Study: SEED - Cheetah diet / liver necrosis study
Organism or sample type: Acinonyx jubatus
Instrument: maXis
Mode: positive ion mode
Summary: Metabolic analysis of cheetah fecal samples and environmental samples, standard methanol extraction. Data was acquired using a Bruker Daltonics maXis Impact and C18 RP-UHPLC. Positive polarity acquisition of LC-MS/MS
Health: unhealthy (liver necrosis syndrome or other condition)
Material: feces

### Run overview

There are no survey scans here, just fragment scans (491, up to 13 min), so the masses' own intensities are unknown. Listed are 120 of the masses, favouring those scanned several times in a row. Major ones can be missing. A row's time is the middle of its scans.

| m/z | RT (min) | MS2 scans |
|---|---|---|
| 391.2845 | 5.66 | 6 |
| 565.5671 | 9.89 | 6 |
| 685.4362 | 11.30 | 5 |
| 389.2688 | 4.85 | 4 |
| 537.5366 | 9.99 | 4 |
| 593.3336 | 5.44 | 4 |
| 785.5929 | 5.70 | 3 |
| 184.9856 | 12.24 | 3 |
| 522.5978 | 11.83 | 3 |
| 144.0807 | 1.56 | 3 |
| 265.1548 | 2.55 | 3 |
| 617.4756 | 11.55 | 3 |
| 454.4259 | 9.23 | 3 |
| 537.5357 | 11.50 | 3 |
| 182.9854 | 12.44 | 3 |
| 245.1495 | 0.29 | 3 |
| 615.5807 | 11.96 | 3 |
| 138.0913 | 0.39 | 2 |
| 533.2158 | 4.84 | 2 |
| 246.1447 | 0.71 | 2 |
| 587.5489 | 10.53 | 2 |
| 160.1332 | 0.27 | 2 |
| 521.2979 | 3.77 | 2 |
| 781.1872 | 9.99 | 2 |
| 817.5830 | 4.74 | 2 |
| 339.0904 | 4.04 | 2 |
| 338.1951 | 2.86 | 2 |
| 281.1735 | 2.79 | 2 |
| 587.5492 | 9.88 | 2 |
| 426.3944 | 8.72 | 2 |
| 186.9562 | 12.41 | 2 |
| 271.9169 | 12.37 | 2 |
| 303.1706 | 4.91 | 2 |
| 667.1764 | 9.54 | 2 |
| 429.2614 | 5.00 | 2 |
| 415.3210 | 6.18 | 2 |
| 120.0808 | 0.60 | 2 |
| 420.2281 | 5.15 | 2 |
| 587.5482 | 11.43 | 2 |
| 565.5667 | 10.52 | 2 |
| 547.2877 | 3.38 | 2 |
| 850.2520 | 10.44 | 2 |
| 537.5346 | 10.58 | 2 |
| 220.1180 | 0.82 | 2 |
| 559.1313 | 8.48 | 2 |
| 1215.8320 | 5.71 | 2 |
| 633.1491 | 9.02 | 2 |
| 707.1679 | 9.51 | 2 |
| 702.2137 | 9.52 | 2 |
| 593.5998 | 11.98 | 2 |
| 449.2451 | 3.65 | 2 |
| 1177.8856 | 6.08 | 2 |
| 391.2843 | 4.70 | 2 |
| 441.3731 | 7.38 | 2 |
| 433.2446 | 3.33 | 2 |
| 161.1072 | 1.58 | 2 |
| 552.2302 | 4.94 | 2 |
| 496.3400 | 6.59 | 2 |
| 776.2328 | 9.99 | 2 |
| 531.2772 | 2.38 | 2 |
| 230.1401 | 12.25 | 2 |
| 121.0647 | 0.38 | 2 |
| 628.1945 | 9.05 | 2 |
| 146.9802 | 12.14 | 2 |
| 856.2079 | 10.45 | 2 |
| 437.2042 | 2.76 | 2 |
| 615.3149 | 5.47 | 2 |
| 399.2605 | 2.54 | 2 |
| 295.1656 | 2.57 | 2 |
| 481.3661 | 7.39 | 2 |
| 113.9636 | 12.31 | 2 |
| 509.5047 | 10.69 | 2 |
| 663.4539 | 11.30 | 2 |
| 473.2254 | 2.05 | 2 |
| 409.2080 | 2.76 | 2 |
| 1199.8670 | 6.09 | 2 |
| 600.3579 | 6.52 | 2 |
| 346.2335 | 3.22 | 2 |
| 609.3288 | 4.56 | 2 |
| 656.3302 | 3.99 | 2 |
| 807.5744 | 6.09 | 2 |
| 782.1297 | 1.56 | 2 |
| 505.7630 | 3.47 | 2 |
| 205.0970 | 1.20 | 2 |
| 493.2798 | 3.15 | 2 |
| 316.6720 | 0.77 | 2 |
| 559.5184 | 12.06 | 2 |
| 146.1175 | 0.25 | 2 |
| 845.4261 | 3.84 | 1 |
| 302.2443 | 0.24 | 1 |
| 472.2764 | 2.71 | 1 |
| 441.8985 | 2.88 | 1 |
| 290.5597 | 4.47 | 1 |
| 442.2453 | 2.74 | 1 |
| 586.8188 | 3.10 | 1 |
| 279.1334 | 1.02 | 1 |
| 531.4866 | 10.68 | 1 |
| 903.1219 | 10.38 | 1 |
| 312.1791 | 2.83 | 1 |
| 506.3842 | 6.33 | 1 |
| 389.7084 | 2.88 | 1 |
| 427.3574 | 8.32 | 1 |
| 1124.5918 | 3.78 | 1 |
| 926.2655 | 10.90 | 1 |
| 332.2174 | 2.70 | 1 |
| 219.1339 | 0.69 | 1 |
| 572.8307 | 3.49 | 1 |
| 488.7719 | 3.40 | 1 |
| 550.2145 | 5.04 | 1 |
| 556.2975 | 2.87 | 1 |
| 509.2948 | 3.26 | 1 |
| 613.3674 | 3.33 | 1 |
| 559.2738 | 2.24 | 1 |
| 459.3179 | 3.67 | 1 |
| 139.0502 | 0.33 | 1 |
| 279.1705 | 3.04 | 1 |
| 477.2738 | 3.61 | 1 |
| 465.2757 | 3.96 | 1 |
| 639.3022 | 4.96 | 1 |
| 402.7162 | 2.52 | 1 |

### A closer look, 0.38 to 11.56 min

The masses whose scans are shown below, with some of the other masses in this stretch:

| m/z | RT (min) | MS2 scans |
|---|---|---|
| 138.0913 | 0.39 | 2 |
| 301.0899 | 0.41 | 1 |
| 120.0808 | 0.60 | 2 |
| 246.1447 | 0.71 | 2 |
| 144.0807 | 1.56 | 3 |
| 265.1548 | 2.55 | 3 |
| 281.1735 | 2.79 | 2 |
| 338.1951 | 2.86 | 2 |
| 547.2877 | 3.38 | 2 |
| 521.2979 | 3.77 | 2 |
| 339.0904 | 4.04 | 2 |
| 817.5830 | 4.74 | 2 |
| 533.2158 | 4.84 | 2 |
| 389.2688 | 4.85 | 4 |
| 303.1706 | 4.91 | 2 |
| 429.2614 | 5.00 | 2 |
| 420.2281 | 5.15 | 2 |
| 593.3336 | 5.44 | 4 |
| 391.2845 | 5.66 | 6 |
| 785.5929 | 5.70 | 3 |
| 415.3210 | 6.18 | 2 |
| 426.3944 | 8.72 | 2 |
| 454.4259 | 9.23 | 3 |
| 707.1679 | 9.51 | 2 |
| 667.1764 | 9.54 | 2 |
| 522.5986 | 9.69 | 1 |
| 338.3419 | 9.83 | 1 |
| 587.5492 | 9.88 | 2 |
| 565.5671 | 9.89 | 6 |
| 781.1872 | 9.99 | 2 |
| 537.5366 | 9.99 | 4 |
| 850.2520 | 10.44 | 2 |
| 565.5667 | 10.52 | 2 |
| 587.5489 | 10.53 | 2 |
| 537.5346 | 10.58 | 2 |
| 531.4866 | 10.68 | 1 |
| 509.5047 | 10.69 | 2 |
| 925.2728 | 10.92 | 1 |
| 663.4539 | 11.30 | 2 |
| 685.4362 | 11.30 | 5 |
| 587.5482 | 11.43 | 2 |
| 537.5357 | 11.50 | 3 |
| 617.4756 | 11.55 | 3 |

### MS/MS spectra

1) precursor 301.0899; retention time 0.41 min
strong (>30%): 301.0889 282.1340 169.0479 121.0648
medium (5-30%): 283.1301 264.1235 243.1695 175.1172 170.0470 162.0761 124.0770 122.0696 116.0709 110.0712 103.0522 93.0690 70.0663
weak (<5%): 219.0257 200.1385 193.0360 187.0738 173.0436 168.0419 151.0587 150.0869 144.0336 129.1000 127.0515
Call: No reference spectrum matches. No formula scored well. Losses from the precursor: C5H8O4 to 169.0479. Fragments with one fitting formula: 162.0761 C6H12NO4+, 121.0648 C8H9O+, 116.0709 C5H10NO2+, 110.0712 C5H8N3+.

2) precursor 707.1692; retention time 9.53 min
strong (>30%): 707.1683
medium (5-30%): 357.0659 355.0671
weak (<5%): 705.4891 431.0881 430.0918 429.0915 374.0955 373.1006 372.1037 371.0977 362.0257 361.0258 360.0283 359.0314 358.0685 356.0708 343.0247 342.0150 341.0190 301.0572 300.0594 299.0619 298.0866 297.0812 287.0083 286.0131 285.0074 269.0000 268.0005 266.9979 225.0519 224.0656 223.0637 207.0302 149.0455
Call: Likely siloxane background ion. A better scan would help confirm this. Estimated probability 0.93.

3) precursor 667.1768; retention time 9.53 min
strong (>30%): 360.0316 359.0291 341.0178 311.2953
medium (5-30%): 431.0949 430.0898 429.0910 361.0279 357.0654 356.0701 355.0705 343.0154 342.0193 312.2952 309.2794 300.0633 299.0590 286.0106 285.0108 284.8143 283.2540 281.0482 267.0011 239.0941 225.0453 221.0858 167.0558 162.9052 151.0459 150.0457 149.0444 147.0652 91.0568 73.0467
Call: Likely siloxane background ion. Estimated probability 0.95.

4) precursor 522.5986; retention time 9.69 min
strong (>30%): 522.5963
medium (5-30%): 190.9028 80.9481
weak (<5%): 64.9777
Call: Ion formula probably C36H76N+. A better scan would help confirm this.

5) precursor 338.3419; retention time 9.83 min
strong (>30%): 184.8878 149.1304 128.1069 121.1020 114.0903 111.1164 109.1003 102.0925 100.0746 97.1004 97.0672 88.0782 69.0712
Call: Ion formula C22H44NO+; adduct and structure open. A better scan would help confirm this.

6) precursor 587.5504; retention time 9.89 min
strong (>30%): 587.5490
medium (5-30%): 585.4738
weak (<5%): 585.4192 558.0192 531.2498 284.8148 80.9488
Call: Ion formula C36H72N2NaO2+; adduct and structure open. Another ion of the same compound would help confirm this.

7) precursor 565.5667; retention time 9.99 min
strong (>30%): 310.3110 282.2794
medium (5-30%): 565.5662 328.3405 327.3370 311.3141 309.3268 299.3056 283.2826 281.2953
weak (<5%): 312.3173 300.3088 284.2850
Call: Likely N-[2-(hexadecanoylamino)ethyl]octadecanamide, CCCCCCCCCCCCCCCCCC(=O)NCCNC(=O)CCCCCCCCCCCCCCC or a close isomer (C36H72N2O2, [M+H]+). Estimated probability 0.73.
Fragment ions:
- 281.2953: C18H37N2+
- 282.2794: C18H36NO+
- 299.3056: C18H39N2O+
- 309.3268: C20H41N2+
- 310.3110: C20H40NO+
- 327.3370: C20H43N2O+
- 565.5662: precursor

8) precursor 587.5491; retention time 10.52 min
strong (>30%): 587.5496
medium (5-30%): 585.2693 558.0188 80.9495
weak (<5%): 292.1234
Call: Likely inorganic or metal-containing ion. A better scan would help confirm this. Estimated probability 0.78.

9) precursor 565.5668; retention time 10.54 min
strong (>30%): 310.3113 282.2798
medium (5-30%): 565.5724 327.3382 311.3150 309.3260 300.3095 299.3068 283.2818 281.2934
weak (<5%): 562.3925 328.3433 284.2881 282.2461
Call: Likely N-[2-(hexadecanoylamino)ethyl]octadecanamide, CCCCCCCCCCCCCCCCCC(=O)NCCNC(=O)CCCCCCCCCCCCCCC or a close isomer (C36H72N2O2, [M+H]+). Estimated probability 0.73.
Fragment ions:
- 282.2798: C18H36NO+
- 299.3068: C18H39N2O+
- 309.3260: C20H41N2+
- 310.3113: C20H40NO+
- 327.3382: C20H43N2O+
- 565.5724: precursor

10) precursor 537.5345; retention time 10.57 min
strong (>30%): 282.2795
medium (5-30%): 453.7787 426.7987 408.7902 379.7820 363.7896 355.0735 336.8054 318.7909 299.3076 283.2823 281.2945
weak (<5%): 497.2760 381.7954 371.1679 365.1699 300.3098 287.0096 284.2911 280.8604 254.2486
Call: [M+H]+ of C34H68N2O2; a weak lead is N-[2-(hexadecanoylamino)ethyl]hexadecanamide, CCCCCCCCCCCCCCCC(=O)NCCNC(=O)CCCCCCCCCCCCCCC or something close to it. Estimated probability 0.64.
Fragment ions:
- 281.2945: C18H37N2+
- 282.2795: C18H36NO+

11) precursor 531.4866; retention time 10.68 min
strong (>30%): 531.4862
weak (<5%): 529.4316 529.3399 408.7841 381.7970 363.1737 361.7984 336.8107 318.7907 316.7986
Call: Ion formula C32H64N2NaO2+; adduct and structure open. Another ion of the same compound would help confirm this.

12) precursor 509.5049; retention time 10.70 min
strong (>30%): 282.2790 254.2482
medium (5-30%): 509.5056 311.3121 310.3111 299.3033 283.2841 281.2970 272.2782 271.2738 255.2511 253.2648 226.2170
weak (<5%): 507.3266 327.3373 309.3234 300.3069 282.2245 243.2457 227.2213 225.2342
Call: [M+H]+ of C32H64N2O2; a weak lead is N-[2-(tetradecanoylamino)ethyl]hexadecanamide, CCCCCCCCCCCCCCCC(=O)NCCNC(=O)CCCCCCCCCCCCC or something close to it. Estimated probability 0.50.
Fragment ions:
- 226.2170: C14H28NO+
- 253.2648: C16H33N2+
- 254.2482: C16H32NO+
- 271.2738: C16H35N2O+
- 282.2790: C18H36NO+
- 310.3111: C20H40NO+ loss of C12H25NO
- 509.5056: precursor

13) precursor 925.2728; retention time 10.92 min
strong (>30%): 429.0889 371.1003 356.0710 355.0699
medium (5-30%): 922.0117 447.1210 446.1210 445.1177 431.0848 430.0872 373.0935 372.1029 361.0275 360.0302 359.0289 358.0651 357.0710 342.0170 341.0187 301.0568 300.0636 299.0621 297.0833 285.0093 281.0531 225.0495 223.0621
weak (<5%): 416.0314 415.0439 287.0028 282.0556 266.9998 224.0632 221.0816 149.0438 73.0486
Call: Likely siloxane background ion. Estimated probability 0.95.

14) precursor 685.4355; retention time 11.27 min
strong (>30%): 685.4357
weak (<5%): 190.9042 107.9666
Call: Likely siloxane background ion. A better scan would help confirm this. Estimated probability 0.93.

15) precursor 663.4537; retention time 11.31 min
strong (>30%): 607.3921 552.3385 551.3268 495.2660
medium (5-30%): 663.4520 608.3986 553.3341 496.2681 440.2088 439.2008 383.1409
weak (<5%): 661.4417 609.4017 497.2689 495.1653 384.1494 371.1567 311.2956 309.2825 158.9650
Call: Putatively Tris(2,4-di-tert-butylphenyl)phosphate (C42H63O4P, [M+H]+): c1(C(C)(C)C)ccc(OP(=O)(Oc2ccc(C(C)(C)C)cc2C(C)(C)C)Oc2ccc(C(C)(C)C)cc2C(C)(C)C)c(C(C)(C)C)c1.
Fragment ions:
- 383.1409: C22H24O4P+
- 495.2660: C30H40O4P+ loss of C12H24
- 551.3268: C34H48O4P+ loss of C8H16
- 607.3921: C38H56O4P+ loss of C4H8
- 608.3986: C38H57O4P+•
- 663.4520: precursor

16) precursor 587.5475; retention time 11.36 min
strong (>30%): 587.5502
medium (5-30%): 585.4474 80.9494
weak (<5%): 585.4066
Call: Likely inorganic or metal-containing ion. A better scan would help confirm this. Estimated probability 0.78.

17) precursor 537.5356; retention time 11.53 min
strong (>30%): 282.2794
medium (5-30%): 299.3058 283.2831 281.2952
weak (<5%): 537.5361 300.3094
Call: [M+H]+ of C34H68N2O2; a weak lead is N-[2-(hexadecanoylamino)ethyl]hexadecanamide, CCCCCCCCCCCCCCCC(=O)NCCNC(=O)CCCCCCCCCCCCCCC or something close to it. Estimated probability 0.68.
Fragment ions:
- 281.2952: C18H37N2+
- 282.2794: C18H36NO+
- 299.3058: C18H39N2O+
- 537.5361: precursor

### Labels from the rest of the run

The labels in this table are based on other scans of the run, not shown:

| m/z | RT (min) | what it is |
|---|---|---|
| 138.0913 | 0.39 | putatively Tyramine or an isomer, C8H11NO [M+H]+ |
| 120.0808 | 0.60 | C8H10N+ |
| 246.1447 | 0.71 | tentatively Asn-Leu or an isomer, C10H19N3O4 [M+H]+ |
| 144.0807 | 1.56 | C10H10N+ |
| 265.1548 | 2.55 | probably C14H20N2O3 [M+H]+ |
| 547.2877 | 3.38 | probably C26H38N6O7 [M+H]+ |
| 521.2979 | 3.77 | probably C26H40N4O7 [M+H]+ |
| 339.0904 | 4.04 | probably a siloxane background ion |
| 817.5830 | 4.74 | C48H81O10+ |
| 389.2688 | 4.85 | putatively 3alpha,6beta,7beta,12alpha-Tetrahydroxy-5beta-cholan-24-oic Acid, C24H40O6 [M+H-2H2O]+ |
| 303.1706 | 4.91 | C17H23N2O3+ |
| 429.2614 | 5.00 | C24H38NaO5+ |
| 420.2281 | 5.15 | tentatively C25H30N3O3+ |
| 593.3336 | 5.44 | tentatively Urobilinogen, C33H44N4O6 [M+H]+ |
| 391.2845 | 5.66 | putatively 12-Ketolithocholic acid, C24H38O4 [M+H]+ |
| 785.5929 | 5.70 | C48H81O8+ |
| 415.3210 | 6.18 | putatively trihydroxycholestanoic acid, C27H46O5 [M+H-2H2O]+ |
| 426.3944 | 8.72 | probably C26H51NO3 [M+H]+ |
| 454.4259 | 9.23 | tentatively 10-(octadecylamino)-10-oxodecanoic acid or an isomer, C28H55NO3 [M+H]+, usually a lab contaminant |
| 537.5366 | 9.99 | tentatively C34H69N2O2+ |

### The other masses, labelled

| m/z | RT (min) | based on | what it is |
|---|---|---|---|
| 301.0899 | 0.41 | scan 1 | not assigned |
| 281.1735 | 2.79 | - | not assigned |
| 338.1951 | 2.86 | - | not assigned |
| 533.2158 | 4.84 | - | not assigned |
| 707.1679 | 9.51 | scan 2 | probably a siloxane background ion |
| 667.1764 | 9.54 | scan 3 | probably a siloxane background ion |
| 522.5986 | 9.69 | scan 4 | tentatively C36H76N+ |
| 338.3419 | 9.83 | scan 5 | probably C22H44NO+ |
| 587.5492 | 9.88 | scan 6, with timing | probably [M+Na]+ of the molecule that gives 565.5671 (likely N-[2-(hexadecanoylamino)ethyl]octadecanamide or an isomer), usually a lab contaminant |
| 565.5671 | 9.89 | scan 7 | likely N-[2-(hexadecanoylamino)ethyl]octadecanamide or an isomer, C36H72N2O2 [M+H]+, usually a lab contaminant |
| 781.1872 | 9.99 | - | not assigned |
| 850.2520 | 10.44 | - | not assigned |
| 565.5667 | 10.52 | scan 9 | likely N-[2-(hexadecanoylamino)ethyl]octadecanamide or an isomer, C36H72N2O2 [M+H]+, usually a lab contaminant |
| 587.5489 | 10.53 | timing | probably [M+Na]+ of the molecule that gives 565.5667 (likely N-[2-(hexadecanoylamino)ethyl]octadecanamide or an isomer), usually a lab contaminant |
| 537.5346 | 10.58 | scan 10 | tentatively N-[2-(hexadecanoylamino)ethyl]hexadecanamide or an isomer, C34H68N2O2 [M+H]+, usually a lab contaminant |
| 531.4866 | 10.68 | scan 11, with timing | probably [M+Na]+ of the molecule that gives 509.5047 (C32H64N2O2), usually a lab contaminant |
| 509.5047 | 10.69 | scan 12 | tentatively N-[2-(tetradecanoylamino)ethyl]hexadecanamide or an isomer, C32H64N2O2 [M+H]+, usually a lab contaminant |
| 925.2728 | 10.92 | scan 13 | probably a siloxane background ion |
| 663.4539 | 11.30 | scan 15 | putatively Tris(2,4-di-tert-butylphenyl)phosphate, C42H63O4P [M+H]+, usually a lab contaminant |
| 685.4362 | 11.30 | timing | probably [M+Na]+ of the molecule that gives 663.4539 (putatively Tris(2,4-di-tert-butylphenyl)phosphate), usually a lab contaminant |
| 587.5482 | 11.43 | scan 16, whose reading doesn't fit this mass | not assigned |
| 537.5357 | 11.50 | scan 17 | tentatively N-[2-(hexadecanoylamino)ethyl]hexadecanamide or an isomer, C34H68N2O2 [M+H]+, usually a lab contaminant |
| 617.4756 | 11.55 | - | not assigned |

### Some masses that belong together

- At 9.89 min, 2 masses probably come from one molecule, likely N-[2-(hexadecanoylamino)ethyl]octadecanamide or an isomer (C36H72N2O2), usually a lab contaminant: 565.5671 [M+H]+ and 587.5492 [M+Na]+.
- At 10.52 min, 2 masses probably come from one molecule, likely N-[2-(hexadecanoylamino)ethyl]octadecanamide or an isomer (C36H72N2O2), usually a lab contaminant: 565.5667 [M+H]+ and 587.5489 [M+Na]+.
- At 10.69 min, 2 masses probably come from one molecule, tentatively N-[2-(tetradecanoylamino)ethyl]hexadecanamide or an isomer (C32H64N2O2), usually a lab contaminant: 509.5047 [M+H]+ and 531.4866 [M+Na]+.
- At 11.30 min, 2 masses probably come from one molecule, putatively Tris(2,4-di-tert-butylphenyl)phosphate (C42H63O4P), usually a lab contaminant: 663.4539 [M+H]+ and 685.4362 [M+Na]+.